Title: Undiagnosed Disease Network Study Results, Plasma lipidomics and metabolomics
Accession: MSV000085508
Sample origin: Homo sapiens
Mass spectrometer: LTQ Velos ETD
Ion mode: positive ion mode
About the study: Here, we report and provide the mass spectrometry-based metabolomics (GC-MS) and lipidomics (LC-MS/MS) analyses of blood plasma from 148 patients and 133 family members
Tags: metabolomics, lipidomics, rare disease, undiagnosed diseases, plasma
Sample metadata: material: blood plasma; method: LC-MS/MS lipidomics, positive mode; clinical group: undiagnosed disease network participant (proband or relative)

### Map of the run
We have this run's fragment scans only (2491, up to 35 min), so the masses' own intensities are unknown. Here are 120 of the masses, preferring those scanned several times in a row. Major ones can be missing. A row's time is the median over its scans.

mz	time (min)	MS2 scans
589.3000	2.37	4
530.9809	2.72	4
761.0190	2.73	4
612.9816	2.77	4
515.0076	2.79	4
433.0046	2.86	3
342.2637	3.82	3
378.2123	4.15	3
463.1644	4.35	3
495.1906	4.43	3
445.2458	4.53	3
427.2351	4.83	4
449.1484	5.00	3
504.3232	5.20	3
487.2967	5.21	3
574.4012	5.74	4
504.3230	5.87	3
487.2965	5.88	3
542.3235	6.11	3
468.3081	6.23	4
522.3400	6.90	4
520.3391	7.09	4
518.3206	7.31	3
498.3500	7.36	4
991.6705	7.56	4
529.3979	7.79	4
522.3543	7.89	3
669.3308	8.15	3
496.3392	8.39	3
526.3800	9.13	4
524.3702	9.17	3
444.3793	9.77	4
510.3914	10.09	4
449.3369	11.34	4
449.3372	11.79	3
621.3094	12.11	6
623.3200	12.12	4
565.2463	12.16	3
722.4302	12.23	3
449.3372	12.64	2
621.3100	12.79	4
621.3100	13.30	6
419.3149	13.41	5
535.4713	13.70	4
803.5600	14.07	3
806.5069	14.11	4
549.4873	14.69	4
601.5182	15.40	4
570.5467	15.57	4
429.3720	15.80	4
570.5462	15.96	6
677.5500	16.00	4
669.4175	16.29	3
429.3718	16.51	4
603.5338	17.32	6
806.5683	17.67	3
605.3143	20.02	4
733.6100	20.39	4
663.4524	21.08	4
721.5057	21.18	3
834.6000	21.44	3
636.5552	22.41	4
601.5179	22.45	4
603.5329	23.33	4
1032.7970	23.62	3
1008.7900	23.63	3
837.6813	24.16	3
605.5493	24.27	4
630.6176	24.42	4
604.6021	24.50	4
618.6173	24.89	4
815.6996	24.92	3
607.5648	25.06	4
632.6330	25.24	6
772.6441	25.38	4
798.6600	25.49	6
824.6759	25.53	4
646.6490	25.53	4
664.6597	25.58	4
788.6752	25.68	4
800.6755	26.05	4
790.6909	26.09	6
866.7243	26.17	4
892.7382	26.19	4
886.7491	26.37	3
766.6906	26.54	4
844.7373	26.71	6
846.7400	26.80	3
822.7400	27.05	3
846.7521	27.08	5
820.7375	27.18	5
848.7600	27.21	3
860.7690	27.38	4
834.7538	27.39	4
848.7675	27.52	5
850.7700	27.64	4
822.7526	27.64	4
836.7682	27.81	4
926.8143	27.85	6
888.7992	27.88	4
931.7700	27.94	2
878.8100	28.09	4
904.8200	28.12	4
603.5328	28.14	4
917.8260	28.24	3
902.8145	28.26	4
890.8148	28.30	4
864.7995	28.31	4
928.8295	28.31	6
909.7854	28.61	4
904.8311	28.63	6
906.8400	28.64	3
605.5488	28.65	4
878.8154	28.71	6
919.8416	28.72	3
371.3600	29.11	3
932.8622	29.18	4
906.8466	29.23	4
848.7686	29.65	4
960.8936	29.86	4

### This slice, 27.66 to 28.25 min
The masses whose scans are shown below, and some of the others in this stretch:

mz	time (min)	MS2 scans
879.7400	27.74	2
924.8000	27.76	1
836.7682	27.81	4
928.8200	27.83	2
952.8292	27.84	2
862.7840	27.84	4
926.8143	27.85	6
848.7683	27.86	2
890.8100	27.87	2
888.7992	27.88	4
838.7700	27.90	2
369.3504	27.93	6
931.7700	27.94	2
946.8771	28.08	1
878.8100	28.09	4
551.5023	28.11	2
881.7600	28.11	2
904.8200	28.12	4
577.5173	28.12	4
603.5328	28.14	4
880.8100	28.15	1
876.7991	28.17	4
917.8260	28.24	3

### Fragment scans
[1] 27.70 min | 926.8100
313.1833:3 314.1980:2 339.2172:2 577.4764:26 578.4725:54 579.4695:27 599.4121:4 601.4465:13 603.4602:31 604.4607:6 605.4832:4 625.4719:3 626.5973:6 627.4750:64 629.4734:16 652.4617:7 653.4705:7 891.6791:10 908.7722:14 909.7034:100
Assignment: Best ion formula, uncertain: C59H106NO6+. The selected precursor is its M+2 isotope peak.

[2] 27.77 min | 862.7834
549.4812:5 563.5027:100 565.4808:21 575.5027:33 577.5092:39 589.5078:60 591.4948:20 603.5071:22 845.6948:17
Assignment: The ion is C54H104NO6+. Confidence 0.99. Class: Glycerolipids.
Annotated peaks:
  589.5078 C37H67NO4+•
  575.5027 C37H67O4+
  565.4808 C35H65O5+
  563.5027 C36H67O4+

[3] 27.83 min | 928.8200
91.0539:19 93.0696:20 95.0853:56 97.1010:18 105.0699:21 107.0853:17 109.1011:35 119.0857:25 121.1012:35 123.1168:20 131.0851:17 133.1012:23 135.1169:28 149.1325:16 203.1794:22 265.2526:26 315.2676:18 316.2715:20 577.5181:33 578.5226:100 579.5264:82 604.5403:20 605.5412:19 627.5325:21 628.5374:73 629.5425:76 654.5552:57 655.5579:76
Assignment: The ion is C59H108NO6+. Confidence 0.98. Class: Glycerolipids. The selected precursor is its M+2 isotope peak.

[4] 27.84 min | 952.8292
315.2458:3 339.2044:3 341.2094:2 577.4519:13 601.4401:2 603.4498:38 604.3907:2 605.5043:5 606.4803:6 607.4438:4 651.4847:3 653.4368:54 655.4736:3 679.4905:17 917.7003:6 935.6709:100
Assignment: Best ion formula, uncertain: C61H110NO6+. Some main peaks are unassigned, so the spectrum may be mixed.

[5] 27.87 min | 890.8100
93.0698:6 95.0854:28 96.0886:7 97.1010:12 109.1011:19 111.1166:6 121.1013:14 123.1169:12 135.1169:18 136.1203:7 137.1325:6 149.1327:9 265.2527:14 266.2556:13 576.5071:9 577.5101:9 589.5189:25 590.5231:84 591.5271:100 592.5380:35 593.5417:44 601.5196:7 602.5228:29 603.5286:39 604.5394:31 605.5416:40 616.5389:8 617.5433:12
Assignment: The ion is C56H106NO6+. The selected precursor is its M+2 isotope peak.

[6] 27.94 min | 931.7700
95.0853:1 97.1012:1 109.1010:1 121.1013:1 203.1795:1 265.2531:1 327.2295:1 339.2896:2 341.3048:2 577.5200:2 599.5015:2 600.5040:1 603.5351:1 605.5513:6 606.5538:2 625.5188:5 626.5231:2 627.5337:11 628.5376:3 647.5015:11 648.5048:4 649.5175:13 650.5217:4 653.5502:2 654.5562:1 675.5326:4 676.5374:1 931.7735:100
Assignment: C59H104NaO6+; most likely C59H104O6 as [M+Na]+. No structure assigned. Confidence 0.93. Class: Glycerolipids.
Annotated peaks:
  931.7735 C59H104NaO6+ precursor
  675.5326 C43H72NaO4+
  647.5015 C41H68NaO4+
  605.5513 C39H73O4+
  603.5351 C39H71O4+
  577.5200 C37H69O4+
  341.3048 C21H41O3+
  339.2896 C21H39O3+
  327.2295 C20H32NaO2+
  265.2531 C18H33O+
  203.1795 C15H23+
  121.1013 C9H13+
  109.1010 C8H13+
  97.1012 C7H13+
  95.0853 C7H11+

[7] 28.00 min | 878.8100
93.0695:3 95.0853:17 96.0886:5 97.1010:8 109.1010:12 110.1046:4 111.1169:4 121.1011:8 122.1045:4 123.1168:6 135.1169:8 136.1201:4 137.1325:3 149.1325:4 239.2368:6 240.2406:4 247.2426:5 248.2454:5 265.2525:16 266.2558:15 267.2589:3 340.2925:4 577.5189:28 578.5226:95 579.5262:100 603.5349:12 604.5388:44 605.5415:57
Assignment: Best ion formula, uncertain: C55H106NO6+. The selected precursor is its M+2 isotope peak.

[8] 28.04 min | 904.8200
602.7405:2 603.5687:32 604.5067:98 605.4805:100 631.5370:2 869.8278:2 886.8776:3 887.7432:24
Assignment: Best ion formula, uncertain: C57H108NO6+. The selected precursor is its M+2 isotope peak. Confidence 0.87.

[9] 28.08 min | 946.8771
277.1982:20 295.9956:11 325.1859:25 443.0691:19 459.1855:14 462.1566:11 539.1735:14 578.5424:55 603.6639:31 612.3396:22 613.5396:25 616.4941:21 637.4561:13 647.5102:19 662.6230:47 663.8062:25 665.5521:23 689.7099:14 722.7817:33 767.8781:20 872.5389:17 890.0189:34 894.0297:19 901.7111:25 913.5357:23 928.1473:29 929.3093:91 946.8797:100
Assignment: Best ion formula, uncertain: C60H116NO6+.

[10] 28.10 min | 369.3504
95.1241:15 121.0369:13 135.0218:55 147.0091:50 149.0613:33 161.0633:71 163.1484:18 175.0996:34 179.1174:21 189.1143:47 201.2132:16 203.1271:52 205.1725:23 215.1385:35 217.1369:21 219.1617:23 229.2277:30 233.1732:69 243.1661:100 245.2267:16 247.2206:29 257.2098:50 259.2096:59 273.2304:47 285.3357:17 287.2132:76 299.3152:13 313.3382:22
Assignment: The ion is C27H45+. A better scan would help confirm this. Some main peaks are unassigned, so the spectrum may be mixed.

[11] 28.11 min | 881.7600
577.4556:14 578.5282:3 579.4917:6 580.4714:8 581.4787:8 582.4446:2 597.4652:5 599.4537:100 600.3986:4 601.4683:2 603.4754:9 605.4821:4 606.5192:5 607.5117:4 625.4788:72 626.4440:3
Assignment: Best ion formula, uncertain: C57H101O6+. A better scan would help confirm this.

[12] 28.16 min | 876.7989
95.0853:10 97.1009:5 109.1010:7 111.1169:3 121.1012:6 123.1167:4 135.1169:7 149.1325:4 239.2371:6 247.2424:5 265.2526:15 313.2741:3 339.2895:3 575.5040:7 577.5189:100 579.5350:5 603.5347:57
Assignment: [M+NH4]+ of TG 52:2, C55H102O6 (rule-based lipid annotation).
Annotated peaks:
  603.5347 C39H71O4+
  579.5350 C37H71O4+
  577.5189 C37H69O4+
  575.5040 C37H67O4+
  265.2526 C18H33O+
  247.2424 C18H31+
  239.2371 C16H31O+
  135.1169 C10H15+
  123.1167 C9H15+
  121.1012 C9H13+
  109.1010 C8H13+
  97.1009 C7H13+
  95.0853 C7H11+

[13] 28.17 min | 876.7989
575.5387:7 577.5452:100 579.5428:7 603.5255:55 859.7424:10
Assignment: Best ion formula, uncertain: C55H106NO6+. Confidence 0.72.
Annotated peaks:
  575.5387 C38H71O3+

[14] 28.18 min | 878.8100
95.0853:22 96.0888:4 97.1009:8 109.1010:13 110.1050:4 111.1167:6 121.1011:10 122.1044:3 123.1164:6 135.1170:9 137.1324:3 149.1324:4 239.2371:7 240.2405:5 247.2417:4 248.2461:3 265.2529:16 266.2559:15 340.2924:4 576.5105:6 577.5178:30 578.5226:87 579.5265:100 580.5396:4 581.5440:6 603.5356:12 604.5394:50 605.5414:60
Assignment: Best ion formula, uncertain: C55H106NO6+. The selected precursor is its M+2 isotope peak.

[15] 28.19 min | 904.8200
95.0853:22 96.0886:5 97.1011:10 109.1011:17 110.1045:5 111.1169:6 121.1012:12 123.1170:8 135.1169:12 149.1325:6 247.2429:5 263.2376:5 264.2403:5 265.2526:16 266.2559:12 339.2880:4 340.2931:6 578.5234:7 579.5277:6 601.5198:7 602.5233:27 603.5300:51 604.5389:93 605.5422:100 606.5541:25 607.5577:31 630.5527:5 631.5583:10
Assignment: Best ion formula, uncertain: C57H108NO6+. The selected precursor is its M+2 isotope peak.

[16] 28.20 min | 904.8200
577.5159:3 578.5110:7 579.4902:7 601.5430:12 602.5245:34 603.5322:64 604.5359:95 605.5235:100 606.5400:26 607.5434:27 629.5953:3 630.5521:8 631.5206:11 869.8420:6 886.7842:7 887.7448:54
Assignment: The ion is C57H108NO6+. The selected precursor is its M+2 isotope peak.

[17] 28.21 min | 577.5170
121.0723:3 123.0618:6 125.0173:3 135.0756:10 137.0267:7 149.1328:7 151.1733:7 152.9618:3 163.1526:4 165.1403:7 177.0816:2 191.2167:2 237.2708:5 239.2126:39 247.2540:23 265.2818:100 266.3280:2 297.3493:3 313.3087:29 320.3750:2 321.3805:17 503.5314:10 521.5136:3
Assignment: The ion is C37H69O4+. A better scan would help confirm this. Some main peaks are unassigned, so the spectrum may be mixed.

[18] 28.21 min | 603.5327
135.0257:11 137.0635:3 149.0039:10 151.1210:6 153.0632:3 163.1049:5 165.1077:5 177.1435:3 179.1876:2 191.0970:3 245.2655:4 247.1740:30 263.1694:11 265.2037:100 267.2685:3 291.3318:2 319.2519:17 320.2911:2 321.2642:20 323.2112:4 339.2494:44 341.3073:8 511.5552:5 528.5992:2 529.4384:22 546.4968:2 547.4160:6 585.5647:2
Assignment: The ion is C39H71O4+. A better scan would help confirm this. Some main peaks are unassigned, so the spectrum may be mixed.

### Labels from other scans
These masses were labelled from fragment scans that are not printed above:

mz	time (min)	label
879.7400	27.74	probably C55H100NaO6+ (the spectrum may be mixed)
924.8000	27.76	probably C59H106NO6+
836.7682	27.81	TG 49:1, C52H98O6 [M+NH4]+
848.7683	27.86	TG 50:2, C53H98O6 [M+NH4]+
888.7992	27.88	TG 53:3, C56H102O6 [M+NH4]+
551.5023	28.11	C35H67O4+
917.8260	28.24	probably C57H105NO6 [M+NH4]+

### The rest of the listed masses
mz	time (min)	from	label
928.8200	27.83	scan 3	perhaps an isotope peak of C59H108NO6+
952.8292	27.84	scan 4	tentatively C61H110NO6+ (the spectrum may be mixed)
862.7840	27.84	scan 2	C54H104NO6+
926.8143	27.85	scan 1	perhaps an isotope peak of C59H106NO6+
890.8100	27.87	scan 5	perhaps an isotope peak of C56H106NO6+
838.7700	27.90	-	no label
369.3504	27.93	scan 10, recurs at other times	probably C27H45+ (the spectrum may be mixed) (perhaps background, or a peak's tail)
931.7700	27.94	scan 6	probably C59H104O6 [M+Na]+
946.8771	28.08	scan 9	tentatively C60H116NO6+
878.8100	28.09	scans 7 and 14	perhaps an isotope peak of C55H106NO6+
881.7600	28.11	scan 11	tentatively C57H101O6+
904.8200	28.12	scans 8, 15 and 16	perhaps an isotope peak of C57H108NO6+
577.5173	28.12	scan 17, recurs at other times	probably C37H69O4+ (the spectrum may be mixed) (perhaps background, or a peak's tail)
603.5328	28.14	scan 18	probably C39H71O4+ (the spectrum may be mixed)
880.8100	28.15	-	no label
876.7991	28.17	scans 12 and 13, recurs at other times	TG 52:2, C55H102O6 [M+NH4]+ (perhaps background, or a peak's tail)